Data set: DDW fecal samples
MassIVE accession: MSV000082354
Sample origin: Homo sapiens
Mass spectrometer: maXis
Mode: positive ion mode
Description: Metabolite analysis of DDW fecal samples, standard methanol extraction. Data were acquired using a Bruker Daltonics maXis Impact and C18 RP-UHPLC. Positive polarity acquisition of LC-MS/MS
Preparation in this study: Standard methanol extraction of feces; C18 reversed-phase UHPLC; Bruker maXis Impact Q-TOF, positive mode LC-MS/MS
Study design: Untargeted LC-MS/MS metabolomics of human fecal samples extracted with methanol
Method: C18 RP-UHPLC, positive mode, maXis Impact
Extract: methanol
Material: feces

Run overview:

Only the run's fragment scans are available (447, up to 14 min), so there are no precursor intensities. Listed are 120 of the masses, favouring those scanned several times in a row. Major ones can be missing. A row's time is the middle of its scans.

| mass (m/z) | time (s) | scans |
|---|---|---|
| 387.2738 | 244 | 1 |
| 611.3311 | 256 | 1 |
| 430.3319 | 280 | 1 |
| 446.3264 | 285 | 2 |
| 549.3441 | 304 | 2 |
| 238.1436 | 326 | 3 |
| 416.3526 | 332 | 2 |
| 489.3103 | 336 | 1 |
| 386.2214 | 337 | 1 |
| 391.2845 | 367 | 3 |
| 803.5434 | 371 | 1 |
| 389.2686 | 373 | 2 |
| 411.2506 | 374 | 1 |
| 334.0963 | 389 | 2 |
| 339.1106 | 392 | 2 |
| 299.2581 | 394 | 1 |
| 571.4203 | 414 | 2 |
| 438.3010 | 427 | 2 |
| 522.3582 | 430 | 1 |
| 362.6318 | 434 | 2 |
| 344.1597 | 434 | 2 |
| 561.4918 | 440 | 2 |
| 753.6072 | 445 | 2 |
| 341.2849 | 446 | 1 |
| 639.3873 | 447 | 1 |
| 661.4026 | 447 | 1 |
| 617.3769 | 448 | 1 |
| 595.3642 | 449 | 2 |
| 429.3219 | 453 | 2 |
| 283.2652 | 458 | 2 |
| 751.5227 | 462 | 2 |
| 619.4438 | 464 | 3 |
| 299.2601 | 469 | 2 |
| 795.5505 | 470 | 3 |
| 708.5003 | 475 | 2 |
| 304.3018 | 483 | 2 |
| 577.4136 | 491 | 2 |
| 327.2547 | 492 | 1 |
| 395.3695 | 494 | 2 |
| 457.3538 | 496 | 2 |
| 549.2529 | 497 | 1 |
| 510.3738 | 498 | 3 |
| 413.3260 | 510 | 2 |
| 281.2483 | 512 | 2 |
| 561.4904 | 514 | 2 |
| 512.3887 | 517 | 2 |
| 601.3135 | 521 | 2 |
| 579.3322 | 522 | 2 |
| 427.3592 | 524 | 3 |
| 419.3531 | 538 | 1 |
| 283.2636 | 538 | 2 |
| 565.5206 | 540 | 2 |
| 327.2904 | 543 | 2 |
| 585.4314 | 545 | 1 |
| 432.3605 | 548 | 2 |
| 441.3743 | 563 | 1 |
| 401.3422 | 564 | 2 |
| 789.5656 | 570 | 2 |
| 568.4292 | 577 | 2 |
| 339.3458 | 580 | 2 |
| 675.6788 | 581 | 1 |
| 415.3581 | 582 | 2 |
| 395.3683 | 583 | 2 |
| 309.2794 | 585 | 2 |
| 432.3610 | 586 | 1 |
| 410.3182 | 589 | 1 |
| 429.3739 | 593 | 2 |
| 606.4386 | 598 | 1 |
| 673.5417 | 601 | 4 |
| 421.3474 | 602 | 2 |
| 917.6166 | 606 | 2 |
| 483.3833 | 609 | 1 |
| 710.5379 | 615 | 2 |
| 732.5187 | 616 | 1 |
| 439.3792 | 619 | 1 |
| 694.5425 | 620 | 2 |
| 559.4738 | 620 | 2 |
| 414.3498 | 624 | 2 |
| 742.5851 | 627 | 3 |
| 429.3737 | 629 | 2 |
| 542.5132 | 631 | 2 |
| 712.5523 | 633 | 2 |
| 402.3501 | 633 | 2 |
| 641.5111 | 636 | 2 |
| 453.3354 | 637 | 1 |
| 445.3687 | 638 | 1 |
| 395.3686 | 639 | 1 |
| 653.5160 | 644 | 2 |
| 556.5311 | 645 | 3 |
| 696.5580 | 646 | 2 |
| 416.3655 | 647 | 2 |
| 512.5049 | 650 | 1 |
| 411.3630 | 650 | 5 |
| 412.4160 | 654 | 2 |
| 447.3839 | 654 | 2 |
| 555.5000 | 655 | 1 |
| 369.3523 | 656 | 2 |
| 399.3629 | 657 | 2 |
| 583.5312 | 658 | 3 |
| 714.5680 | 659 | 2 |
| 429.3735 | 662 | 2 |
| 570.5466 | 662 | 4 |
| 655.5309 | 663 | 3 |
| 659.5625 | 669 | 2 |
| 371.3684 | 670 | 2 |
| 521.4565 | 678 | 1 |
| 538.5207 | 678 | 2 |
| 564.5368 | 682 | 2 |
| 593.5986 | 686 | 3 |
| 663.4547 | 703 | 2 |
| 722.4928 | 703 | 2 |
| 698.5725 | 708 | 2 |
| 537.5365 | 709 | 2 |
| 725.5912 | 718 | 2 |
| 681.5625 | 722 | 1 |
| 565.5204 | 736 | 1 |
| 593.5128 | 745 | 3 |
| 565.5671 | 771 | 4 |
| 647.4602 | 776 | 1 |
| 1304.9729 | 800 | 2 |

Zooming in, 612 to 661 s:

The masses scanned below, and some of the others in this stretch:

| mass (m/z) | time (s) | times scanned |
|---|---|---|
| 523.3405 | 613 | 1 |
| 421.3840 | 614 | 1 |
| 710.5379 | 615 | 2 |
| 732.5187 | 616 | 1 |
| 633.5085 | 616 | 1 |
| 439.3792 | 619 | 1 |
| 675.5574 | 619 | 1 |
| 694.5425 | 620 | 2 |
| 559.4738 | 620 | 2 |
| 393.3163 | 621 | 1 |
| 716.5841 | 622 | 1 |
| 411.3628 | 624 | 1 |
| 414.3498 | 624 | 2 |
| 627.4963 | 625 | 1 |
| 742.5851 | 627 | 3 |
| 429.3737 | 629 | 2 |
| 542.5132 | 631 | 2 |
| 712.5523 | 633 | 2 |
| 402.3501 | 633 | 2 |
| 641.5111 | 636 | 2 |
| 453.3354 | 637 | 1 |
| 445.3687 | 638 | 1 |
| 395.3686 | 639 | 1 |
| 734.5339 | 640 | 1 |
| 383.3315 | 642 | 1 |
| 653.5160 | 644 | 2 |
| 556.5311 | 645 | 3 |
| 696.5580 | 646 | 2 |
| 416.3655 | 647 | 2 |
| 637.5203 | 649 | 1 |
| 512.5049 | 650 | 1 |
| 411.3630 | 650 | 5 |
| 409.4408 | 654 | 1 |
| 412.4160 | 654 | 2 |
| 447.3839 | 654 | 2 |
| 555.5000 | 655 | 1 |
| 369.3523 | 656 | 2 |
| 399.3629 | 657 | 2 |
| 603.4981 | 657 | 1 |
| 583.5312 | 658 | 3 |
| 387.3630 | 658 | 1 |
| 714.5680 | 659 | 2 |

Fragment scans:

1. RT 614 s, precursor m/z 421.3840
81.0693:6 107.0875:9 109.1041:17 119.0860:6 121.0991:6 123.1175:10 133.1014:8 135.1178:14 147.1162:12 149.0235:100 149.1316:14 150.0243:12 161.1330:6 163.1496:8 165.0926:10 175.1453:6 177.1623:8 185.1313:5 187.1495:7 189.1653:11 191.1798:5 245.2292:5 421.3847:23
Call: Fragments with one fitting formula: 163.1496 C12H19+, 161.1330 C12H17+, 135.1178 C10H15+, 133.1014 C10H13+, 123.1175 C9H15+, 119.0860 C9H11+. Formula: undetermined. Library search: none.

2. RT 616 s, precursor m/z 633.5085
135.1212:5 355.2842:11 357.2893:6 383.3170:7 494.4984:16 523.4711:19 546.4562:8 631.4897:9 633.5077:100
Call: Best ion formula, uncertain: C37H70NaO6+.

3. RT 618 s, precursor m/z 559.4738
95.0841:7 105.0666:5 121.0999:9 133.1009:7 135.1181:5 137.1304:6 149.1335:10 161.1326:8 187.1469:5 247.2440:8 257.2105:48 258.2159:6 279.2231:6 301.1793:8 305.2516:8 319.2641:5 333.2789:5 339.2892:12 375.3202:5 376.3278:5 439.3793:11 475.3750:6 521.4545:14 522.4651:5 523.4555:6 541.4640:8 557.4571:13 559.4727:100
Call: Best ion formula, uncertain: C36H63O4+.
Assigned peaks:
- 559.4727: precursor
- 541.4640: C36H61O3+ (loss of H2O)
- 523.4555: C36H59O2+ (loss of 2 H2O)
- 521.4545: C33H61O4+ (loss of C3H2)
- 475.3750: C30H51O4+ (loss of C6H12)
- 439.3793: C27H51O4+ (loss of C9H12)
- 339.2892: C21H39O3+
- 333.2789: C22H37O2+
- 319.2641: C21H35O2+
- 301.1793: C19H25O3+
- 257.2105: C15H29O3+
- 247.2440: C18H31+
- 187.1469: C14H19+
- 161.1326: C12H17+
- 149.1335: C11H17+
- 135.1181: C10H15+
- 133.1009: C10H13+
- 121.0999: C9H13+

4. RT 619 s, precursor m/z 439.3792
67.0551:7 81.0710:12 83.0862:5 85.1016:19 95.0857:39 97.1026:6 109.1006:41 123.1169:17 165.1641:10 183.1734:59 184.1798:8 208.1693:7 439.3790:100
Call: Ion formula C27H51O4+; adduct and structure open.
Assigned peaks:
- 439.3790: precursor
- 183.1734: C12H23O+
- 165.1641: C12H21+
- 123.1169: C9H15+
- 109.1006: C8H13+
- 97.1026: C7H13+
- 95.0857: C7H11+
- 85.1016: C6H13+
- 83.0862: C6H11+
- 81.0710: C6H9+
- 67.0551: C5H7+

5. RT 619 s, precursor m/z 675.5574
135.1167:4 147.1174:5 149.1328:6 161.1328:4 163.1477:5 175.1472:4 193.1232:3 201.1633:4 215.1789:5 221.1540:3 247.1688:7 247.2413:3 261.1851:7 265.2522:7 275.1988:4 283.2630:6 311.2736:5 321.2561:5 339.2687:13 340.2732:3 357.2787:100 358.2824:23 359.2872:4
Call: Ion formula C42H75O6+; adduct and structure open. Likely class: Steroids and steroid derivatives.
Assigned peaks:
- 357.2787: C24H37O2+
- 339.2687: C24H35O+
- 321.2561: C24H33+
- 311.2736: C23H35+
- 283.2630: C18H35O2+
- 265.2522: C18H33O+
- 261.1851: C17H25O2+
- 247.1688: C16H23O2+
- 215.1789: C16H23+
- 175.1472: C13H19+
- 163.1477: C12H19+
- 161.1328: C12H17+
- 149.1328: C11H17+
- 147.1174: C11H15+

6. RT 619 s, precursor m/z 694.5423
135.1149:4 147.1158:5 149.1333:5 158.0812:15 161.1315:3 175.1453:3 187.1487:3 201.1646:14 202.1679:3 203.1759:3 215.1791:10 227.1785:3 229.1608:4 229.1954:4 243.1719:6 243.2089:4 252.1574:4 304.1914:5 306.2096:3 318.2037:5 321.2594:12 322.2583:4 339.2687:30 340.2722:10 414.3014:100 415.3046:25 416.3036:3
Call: [M+H-H2O]+ of C44H73NO6; a weak lead is CCCCCC=CCC=CCCCCCCCC(=O)OC1CCC2(C)C(CCC3C2CC(O)C2(C)C(C(C)CCC(=O)NCC(=O)O)CCC32)C1 or something close to it.
Assigned peaks:
- 414.3014: C26H40NO3+
- 339.2687: C24H35O+
- 321.2594: C24H33+
- 304.1914: C18H26NO3+
- 243.2089: C18H27+
- 215.1791: C16H23+
- 201.1646: C15H21+
- 158.0812: C7H12NO3+
- 149.1333: C11H17+
- 147.1158: C11H15+

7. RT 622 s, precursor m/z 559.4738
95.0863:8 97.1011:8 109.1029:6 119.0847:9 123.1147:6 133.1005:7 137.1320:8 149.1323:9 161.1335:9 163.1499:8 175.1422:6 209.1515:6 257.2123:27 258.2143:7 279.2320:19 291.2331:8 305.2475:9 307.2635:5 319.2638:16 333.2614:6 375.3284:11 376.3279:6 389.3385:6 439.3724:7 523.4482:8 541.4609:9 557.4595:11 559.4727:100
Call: Best ion formula, uncertain: C36H63O4+.
Assigned peaks:
- 559.4727: precursor
- 541.4609: C36H61O3+ (loss of H2O)
- 523.4482: C36H59O2+ (loss of 2 H2O)
- 389.3385: C26H45O2+ (loss of C10H18O2)
- 375.3284: C25H43O2+ (loss of C11H20O2)
- 319.2638: C21H35O2+
- 307.2635: C20H35O2+
- 305.2475: C20H33O2+
- 291.2331: C19H31O2+
- 279.2320: C18H31O2+
- 257.2123: C15H29O3+
- 161.1335: C12H17+
- 149.1323: C11H17+
- 137.1320: C10H17+
- 133.1005: C10H13+
- 119.0847: C9H11+
- 97.1011: C7H13+
- 95.0863: C7H11+

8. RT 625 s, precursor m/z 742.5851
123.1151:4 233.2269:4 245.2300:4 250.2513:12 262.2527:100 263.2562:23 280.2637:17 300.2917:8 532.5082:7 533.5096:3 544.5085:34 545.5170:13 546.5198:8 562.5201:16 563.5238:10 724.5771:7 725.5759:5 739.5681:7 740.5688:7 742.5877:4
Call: Likely formula C42H79NO9 ([M+H]+, ion C42H80NO9+).
Assigned peaks:
- 742.5877: precursor
- 724.5771: C42H78NO8+ (loss of H2O)
- 563.5238: C40H67O+
- 562.5201: C36H68NO3+ (loss of C6H12O6)
- 544.5085: C36H66NO2+ (loss of C6H14O7)
- 532.5082: C35H66NO2+
- 300.2917: C18H38NO2+
- 280.2637: C18H34NO+
- 262.2527: C18H32N+
- 250.2513: C17H32N+

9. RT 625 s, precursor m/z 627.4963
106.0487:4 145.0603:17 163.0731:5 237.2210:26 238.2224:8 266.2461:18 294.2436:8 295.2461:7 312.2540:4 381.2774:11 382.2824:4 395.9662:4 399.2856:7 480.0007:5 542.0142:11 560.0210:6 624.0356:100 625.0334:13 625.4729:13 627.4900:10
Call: Best ion formula, uncertain: C35H67N2O7+. Some main peaks are unassigned, so the spectrum may be mixed.

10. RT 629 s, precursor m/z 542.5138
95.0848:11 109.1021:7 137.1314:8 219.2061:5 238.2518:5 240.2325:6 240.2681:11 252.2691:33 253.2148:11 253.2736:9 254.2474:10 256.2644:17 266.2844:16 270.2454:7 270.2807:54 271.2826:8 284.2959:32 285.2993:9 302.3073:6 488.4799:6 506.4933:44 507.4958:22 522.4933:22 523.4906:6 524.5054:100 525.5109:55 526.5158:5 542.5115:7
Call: Likely formula C33H67NO4 ([M+H]+, ion C33H68NO4+).
Assigned peaks:
- 542.5115: precursor
- 524.5054: C33H66NO3+ (loss of H2O)
- 506.4933: C33H64NO2+ (loss of 2 H2O)
- 488.4799: C33H62NO+ (loss of 3 H2O)
- 302.3073: C18H40NO2+
- 284.2959: C18H38NO+
- 270.2807: C17H36NO+
- 266.2844: C18H36N+
- 256.2644: C16H34NO+
- 254.2474: C16H32NO+
- 253.2148: C16H29O2+
- 252.2691: C17H34N+
- 240.2681: C16H34N+
- 240.2325: C15H30NO+
- 238.2518: C16H32N+
- 137.1314: C10H17+
- 109.1021: C8H13+
- 95.0848: C7H11+

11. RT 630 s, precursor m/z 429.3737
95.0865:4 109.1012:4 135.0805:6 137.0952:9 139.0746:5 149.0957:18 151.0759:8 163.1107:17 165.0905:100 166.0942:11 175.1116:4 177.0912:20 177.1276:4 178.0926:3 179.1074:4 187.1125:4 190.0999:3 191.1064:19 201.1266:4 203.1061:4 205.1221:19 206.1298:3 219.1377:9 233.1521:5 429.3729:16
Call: Ion formula C29H49O2+; adduct and structure open.
Assigned peaks:
- 429.3729: precursor
- 233.1521: C15H21O2+ (loss of C14H28)
- 219.1377: C14H19O2+
- 205.1221: C13H17O2+
- 203.1061: C13H15O2+
- 201.1266: C14H17O+
- 191.1064: C12H15O2+
- 177.0912: C11H13O2+
- 165.0905: C10H13O2+
- 163.1107: C11H15O+
- 151.0759: C9H11O2+
- 149.0957: C10H13O+
- 139.0746: C8H11O2+
- 137.0952: C9H13O+
- 135.0805: C9H11O+
- 109.1012: C8H13+
- 95.0865: C7H11+

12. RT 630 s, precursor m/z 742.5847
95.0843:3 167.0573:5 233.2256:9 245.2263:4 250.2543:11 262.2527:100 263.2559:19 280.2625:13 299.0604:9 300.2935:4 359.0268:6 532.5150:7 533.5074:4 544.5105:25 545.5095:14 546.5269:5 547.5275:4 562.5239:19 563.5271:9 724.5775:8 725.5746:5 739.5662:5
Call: Likely formula C42H79NO9 ([M+H]+, ion C42H80NO9+). Likely class: Sphingolipids.
Assigned peaks:
- 724.5775: C42H78NO8+ (loss of H2O)
- 562.5239: C36H68NO3+ (loss of C6H12O6)
- 547.5275: C40H67+
- 546.5269: C36H68NO2+ (loss of C6H12O7)
- 545.5095: C40H65+
- 544.5105: C36H66NO2+ (loss of C6H14O7)
- 533.5074: C39H65+
- 280.2625: C18H34NO+
- 262.2527: C18H32N+
- 250.2543: C17H32N+
- 245.2263: C18H29+
- 233.2256: C17H29+

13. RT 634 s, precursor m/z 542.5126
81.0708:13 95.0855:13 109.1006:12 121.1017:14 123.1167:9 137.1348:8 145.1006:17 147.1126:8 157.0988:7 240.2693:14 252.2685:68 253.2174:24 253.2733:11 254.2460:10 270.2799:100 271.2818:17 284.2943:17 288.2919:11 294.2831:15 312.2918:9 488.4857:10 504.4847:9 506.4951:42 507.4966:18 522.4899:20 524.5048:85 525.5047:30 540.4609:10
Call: Likely formula C33H67NO4 ([M+H]+, ion C33H68NO4+).
Assigned peaks:
- 524.5048: C33H66NO3+ (loss of H2O)
- 506.4951: C33H64NO2+ (loss of 2 H2O)
- 488.4857: C33H62NO+ (loss of 3 H2O)
- 312.2918: C19H38NO2+
- 288.2919: C17H38NO2+
- 284.2943: C18H38NO+
- 270.2799: C17H36NO+
- 254.2460: C16H32NO+
- 253.2174: C16H29O2+
- 252.2685: C17H34N+
- 240.2693: C16H34N+
- 145.1006: C11H13+
- 123.1167: C9H15+
- 121.1017: C9H13+
- 109.1006: C8H13+
- 95.0855: C7H11+
- 81.0708: C6H9+

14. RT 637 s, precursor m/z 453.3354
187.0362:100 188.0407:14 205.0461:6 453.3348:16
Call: Best ion formula, uncertain: C28H46NaO3+.
Assigned peaks:
- 453.3348: precursor
- 187.0362: C9H8NaO3+
Ranked candidates for C28H46O3 [M+Na]+:
- Cc1c(O)cc2c(c1C=O)OC(C)(CCCC(C)CCCC(C)CCCC(C)C)CC2 11%
- Cc1cc(O)c(C=O)c2c1OC(C)(CCCC(C)CCCC(C)CCCC(C)C)CC2 10%
- CC(=O)c1c(O)ccc2c1OC(C)(CCCC(C)CCCC(C)CCCC(C)C)CC2 6%
- CC(=O)c1cc2c(cc1O)OC(C)(CCCC(C)CCCC(C)CCCC(C)C)CC2 4%
- none of these 69%

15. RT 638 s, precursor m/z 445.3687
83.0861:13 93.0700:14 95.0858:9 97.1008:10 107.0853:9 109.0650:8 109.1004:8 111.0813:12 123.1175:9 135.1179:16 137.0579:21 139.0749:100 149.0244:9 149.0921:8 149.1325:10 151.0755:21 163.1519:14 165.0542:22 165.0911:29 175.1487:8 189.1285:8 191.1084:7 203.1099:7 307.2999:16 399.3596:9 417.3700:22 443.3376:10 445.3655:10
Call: Ion formula C29H49O3+; adduct and structure open.
Assigned peaks:
- 445.3655: precursor
- 417.3700: C28H49O2+ (loss of CO)
- 399.3596: C28H47O+ (loss of CH2O2)
- 307.2999: C21H39O+ (loss of C8H10O2)
- 191.1084: C12H15O2+
- 189.1285: C13H17O+
- 175.1487: C13H19+
- 165.0911: C10H13O2+
- 165.0542: C9H9O3+
- 151.0755: C9H11O2+
- 149.1325: C11H17+
- 149.0244: C8H5O3+
- 139.0749: C8H11O2+
- 135.1179: C10H15+
- 123.1175: C9H15+
- 111.0813: C7H11O+
- 109.1004: C8H13+
- 109.0650: C7H9O+
- 107.0853: C8H11+
- 97.1008: C7H13+
- 95.0858: C7H11+
- 93.0700: C7H9+
- 83.0861: C6H11+
Ranked candidates for C29H48O3 [M+H]+:
- Cc1c(C)c2c(c(C=O)c1O)CCC(C)(CCCC(C)CCCC(C)CCCC(C)C)O2 8%
- CC(=CCC1=C(C)C(=O)C2(C)OC2(C)C1=O)CCCC(C)CCCC(C)CCCC(C)C 4%
- none of these 88%

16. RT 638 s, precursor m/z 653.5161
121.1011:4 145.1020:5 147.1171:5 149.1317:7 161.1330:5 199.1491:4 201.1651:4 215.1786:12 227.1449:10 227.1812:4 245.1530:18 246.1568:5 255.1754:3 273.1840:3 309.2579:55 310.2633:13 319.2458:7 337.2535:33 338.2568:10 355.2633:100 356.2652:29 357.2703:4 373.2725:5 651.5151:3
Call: Level 3: related to *OC1CCC2(C)C(C1)CC(O)C1C2CC(O)C2(C)C(C(C)CCC(=O)O)CCC12 with * = one 18:2 acyl chain, with -H2O (-18.0106 Da). Ion formula C42H69O5+. Treat the relationship as a lead only.
Assigned peaks:
- 373.2725: C24H37O3+
- 355.2633: C24H35O2+
- 337.2535: C24H33O+
- 319.2458: C17H35O5+
- 273.1840: C18H25O2+
- 255.1754: C18H23O+
- 245.1530: C16H21O2+
- 227.1812: C17H23+
- 227.1449: C16H19O+
- 215.1786: C16H23+
- 201.1651: C15H21+
- 199.1491: C15H19+
- 161.1330: C12H17+
- 149.1317: C11H17+
- 147.1171: C11H15+
- 145.1020: C11H13+

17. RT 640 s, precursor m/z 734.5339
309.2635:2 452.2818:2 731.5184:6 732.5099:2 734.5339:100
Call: Ion formula C44H73NNaO6+; adduct and structure open. Another ion of the same compound would help confirm this.

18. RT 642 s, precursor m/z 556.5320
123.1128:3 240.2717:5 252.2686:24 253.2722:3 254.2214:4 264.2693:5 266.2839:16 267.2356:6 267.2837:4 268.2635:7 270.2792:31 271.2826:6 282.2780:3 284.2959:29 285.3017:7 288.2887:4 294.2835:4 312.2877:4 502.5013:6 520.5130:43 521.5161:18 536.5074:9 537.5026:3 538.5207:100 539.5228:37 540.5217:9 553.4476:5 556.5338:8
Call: Likely formula C34H69NO4 ([M+H]+, ion C34H70NO4+).
Assigned peaks:
- 556.5338: precursor
- 538.5207: C34H68NO3+ (loss of H2O)
- 520.5130: C34H66NO2+ (loss of 2 H2O)
- 502.5013: C34H64NO+ (loss of 3 H2O)
- 288.2887: C17H38NO2+
- 284.2959: C18H38NO+
- 270.2792: C17H36NO+
- 268.2635: C17H34NO+
- 266.2839: C18H36N+
- 264.2693: C18H34N+
- 252.2686: C17H34N+

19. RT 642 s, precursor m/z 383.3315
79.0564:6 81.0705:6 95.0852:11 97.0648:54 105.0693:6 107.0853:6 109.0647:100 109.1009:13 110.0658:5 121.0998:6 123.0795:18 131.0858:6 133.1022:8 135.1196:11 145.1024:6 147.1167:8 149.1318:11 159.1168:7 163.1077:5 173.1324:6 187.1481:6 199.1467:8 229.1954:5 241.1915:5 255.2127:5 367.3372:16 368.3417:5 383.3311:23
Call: Ion formula C27H43O+; adduct and structure open.
Assigned peaks:
- 383.3311: precursor
- 255.2127: C19H27+ (loss of C8H16O)
- 229.1954: C17H25+ (loss of C10H18O)
- 199.1467: C15H19+ (loss of C12H24O)
- 187.1481: C14H19+ (loss of C13H24O)
- 173.1324: C13H17+
- 159.1168: C12H15+
- 149.1318: C11H17+
- 147.1167: C11H15+
- 145.1024: C11H13+
- 133.1022: C10H13+
- 131.0858: C10H11+
- 123.0795: C8H11O+
- 109.1009: C8H13+
- 109.0647: C7H9O+
- 107.0853: C8H11+
- 105.0693: C8H9+
- 97.0648: C6H9O+
- 95.0852: C7H11+
- 81.0705: C6H9+

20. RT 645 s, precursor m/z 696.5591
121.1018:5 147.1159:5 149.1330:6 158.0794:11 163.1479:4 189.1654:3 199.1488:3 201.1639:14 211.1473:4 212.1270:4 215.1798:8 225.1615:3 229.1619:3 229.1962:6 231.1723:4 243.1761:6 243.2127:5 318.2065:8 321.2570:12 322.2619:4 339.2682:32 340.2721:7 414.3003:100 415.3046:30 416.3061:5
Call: Best ion formula, uncertain: C44H74NO5+.
Assigned peaks:
- 414.3003: C26H40NO3+
- 339.2682: C24H35O+
- 321.2570: C24H33+
- 318.2065: C19H28NO3+
- 243.2127: C18H27+
- 243.1761: C17H23O+
- 229.1962: C17H25+
- 215.1798: C16H23+
- 201.1639: C15H21+
- 149.1330: C11H17+
- 147.1159: C11H15+
- 121.1018: C9H13+

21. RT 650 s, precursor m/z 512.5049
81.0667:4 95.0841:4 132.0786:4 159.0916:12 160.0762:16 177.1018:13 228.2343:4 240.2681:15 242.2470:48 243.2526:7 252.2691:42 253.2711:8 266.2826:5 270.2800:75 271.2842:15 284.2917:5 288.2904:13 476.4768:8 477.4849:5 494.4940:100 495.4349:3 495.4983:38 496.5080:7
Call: Likely formula C32H65NO3 ([M+H]+, ion C32H66NO3+).
Assigned peaks:
- 494.4940: C32H64NO2+ (loss of H2O)
- 288.2904: C17H38NO2+
- 270.2800: C17H36NO+
- 266.2826: C18H36N+
- 252.2691: C17H34N+
- 242.2470: C15H32NO+
- 240.2681: C16H34N+

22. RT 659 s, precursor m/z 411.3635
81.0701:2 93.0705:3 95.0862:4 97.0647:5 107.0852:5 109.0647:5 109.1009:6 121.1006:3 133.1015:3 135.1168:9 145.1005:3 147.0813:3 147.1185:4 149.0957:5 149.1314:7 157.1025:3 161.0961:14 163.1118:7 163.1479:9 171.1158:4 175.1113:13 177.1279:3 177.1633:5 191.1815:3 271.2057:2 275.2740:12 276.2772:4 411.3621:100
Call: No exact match. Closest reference: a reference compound, CC(C)CCCC(C)C1CCC2C3=CC=C4CC(=O)CCC4(C)C3CCC21C ([M+H]+ 383.3308), shifted by +28.0313 (+C2H4). Ion C29H47O+, neutral C29H46O. The link is tentative.
Assigned peaks:
- 411.3621: precursor
- 275.2740: C20H35+ (loss of C9H12O)
- 271.2057: C19H27O+ (loss of C10H20)
- 177.1633: C13H21+
- 177.1279: C12H17O+
- 175.1113: C12H15O+
- 171.1158: C13H15+
- 163.1479: C12H19+
- 163.1118: C11H15O+
- 161.0961: C11H13O+
- 157.1025: C12H13+
- 149.1314: C11H17+
- 149.0957: C10H13O+
- 147.0813: C10H11O+
- 145.1005: C11H13+
- 135.1168: C10H15+
- 133.1015: C10H13+
- 121.1006: C9H13+
- 109.1009: C8H13+
- 109.0647: C7H9O+
- 107.0852: C8H11+
- 97.0647: C6H9O+
- 95.0862: C7H11+

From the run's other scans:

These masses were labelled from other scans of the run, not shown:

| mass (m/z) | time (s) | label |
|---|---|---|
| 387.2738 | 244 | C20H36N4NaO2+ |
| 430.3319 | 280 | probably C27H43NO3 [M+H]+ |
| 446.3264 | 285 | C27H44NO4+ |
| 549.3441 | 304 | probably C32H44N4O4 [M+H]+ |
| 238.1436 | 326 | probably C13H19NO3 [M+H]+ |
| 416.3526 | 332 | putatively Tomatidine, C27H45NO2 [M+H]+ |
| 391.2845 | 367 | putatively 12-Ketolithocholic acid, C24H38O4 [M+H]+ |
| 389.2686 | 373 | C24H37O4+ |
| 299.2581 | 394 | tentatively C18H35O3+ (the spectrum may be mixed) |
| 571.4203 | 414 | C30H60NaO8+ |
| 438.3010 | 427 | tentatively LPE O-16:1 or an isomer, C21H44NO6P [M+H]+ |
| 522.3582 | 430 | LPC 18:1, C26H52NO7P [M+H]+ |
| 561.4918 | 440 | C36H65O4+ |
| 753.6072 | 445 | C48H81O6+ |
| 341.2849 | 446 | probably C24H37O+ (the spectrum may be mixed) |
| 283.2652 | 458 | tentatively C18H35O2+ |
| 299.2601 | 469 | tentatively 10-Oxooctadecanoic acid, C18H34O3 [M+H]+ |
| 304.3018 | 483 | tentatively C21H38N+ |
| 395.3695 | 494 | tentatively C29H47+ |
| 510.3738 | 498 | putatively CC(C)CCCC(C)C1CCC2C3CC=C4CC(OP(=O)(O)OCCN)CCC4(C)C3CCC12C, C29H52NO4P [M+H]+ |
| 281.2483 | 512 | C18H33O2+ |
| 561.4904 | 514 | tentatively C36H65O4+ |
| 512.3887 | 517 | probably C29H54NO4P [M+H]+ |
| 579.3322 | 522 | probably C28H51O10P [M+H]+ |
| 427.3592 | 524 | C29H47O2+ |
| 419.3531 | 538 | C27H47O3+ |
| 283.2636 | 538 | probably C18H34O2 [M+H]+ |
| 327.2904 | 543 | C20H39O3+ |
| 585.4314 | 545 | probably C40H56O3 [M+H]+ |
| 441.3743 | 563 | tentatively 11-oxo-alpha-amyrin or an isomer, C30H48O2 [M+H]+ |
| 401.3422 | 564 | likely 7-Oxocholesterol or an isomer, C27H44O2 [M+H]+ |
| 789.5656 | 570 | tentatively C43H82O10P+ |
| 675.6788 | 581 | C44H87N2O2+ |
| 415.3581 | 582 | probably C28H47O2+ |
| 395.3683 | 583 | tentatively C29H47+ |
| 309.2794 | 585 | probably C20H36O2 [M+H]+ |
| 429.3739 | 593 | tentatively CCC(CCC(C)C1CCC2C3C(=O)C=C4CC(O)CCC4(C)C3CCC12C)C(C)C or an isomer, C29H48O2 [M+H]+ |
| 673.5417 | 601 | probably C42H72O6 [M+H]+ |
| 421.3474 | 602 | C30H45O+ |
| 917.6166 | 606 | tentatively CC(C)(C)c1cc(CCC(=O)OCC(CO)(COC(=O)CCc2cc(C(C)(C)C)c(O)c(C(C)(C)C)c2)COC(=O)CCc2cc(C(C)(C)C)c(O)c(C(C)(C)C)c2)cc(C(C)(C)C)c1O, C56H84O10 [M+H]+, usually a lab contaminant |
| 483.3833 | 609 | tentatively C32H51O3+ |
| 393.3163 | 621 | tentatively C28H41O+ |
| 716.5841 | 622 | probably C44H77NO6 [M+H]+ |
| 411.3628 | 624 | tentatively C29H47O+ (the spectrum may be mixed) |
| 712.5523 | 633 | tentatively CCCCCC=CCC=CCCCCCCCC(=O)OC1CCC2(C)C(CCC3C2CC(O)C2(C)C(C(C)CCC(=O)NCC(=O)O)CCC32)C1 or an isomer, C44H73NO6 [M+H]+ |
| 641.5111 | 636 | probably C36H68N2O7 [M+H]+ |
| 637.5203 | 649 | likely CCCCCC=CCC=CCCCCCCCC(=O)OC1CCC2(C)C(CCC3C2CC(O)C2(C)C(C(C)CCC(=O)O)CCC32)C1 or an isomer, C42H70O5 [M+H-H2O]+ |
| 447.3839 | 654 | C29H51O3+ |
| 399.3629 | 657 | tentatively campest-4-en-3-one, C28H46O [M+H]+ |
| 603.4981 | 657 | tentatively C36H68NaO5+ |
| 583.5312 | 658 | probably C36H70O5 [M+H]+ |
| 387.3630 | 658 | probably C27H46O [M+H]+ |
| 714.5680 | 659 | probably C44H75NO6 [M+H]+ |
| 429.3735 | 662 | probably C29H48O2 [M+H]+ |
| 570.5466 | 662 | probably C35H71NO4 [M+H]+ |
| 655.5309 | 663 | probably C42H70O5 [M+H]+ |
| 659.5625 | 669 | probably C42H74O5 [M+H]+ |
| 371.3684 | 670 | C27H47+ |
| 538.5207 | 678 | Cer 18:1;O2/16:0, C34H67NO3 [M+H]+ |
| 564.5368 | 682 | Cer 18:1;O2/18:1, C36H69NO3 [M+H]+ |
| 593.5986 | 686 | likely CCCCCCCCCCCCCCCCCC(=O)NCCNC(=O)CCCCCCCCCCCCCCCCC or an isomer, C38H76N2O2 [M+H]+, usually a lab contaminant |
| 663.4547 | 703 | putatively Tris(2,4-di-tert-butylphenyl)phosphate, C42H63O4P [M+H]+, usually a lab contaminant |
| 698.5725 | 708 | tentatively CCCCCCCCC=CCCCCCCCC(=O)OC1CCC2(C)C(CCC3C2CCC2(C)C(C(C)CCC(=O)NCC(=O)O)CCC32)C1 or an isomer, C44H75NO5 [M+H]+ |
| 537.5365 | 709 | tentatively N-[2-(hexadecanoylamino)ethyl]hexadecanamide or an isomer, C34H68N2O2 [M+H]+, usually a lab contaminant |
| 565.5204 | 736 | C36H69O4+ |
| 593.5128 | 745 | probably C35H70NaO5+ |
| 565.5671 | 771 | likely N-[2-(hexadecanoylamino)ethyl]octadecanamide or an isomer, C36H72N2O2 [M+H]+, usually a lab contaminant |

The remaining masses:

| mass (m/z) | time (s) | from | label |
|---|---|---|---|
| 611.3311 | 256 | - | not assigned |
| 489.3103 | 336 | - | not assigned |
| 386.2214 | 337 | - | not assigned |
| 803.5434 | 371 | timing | probably [2M+Na]+ of the molecule that gives 391.2845 (putatively 12-Ketolithocholic acid) |
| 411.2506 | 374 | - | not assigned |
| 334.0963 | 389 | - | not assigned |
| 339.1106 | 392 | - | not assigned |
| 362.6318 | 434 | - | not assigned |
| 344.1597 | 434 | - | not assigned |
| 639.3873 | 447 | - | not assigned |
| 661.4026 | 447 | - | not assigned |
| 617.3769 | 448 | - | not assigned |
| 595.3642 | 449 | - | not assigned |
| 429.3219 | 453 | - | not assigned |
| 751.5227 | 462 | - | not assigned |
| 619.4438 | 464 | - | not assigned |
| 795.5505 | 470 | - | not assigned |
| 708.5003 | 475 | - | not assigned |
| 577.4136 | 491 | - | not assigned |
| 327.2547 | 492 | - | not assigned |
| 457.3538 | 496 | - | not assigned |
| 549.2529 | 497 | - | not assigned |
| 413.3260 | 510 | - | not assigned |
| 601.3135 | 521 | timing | probably [M+Na]+ of the molecule that gives 579.3322 (C28H51O10P) |
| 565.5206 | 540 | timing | probably [2M+H]+ of the molecule that gives 283.2636 (C18H34O2) |
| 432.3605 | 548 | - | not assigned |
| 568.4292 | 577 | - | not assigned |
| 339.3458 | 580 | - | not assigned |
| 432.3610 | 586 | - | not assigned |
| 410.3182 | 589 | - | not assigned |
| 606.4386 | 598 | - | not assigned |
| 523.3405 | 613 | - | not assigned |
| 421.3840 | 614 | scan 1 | not assigned |
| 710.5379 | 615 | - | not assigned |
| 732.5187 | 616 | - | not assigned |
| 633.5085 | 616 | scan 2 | tentatively C37H70NaO6+ |
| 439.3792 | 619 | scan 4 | C27H51O4+ |
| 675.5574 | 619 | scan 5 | C42H75O6+ |
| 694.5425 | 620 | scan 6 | tentatively CCCCCC=CCC=CCCCCCCCC(=O)OC1CCC2(C)C(CCC3C2CC(O)C2(C)C(C(C)CCC(=O)NCC(=O)O)CCC32)C1 or an isomer, C44H73NO6 [M+H-H2O]+ |
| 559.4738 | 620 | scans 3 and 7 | tentatively C36H63O4+ |
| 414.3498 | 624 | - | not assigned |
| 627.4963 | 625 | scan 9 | tentatively C35H67N2O7+ (the spectrum may be mixed) |
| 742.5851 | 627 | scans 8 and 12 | probably C42H79NO9 [M+H]+ |
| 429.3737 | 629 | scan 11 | C29H49O2+ |
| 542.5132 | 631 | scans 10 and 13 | probably C33H67NO4 [M+H]+ |
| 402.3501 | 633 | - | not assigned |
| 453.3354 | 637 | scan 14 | tentatively C28H46NaO3+ |
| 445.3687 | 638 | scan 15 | C29H49O3+ |
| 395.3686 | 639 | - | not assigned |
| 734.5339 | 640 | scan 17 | probably C44H73NNaO6+ |
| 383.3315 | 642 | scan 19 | C27H43O+ |
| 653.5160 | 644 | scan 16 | C42H69O5+ |
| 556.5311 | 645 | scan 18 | probably C34H69NO4 [M+H]+ |
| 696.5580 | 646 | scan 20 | tentatively C44H74NO5+ |
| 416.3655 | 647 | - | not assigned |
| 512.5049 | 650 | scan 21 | probably C32H65NO3 [M+H]+ |
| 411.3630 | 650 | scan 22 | probably C29H46O [M+H]+ |
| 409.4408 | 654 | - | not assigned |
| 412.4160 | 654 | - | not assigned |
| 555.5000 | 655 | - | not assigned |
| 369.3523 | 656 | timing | probably [M+H-H2O]+ of the molecule that gives 387.3630 (C27H46O) |
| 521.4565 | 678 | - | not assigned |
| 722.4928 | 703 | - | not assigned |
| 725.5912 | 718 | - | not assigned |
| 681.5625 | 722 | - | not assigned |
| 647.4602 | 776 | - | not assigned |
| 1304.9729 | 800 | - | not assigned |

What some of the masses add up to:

- At 367 s, 2 masses probably come from one molecule, putatively 12-Ketolithocholic acid (C24H38O4): 391.2845 [M+H]+ and 803.5434 [2M+Na]+.
- At 522 s, 2 masses probably come from one molecule, C28H51O10P: 579.3322 [M+H]+ and 601.3135 [M+Na]+.
- At 538 s, 2 masses probably come from one molecule, C18H34O2: 283.2636 [M+H]+ and 565.5206 [2M+H]+.
- At 658 s, 2 masses probably come from one molecule, C27H46O: 387.3630 [M+H]+ and 369.3523 [M+H-H2O]+.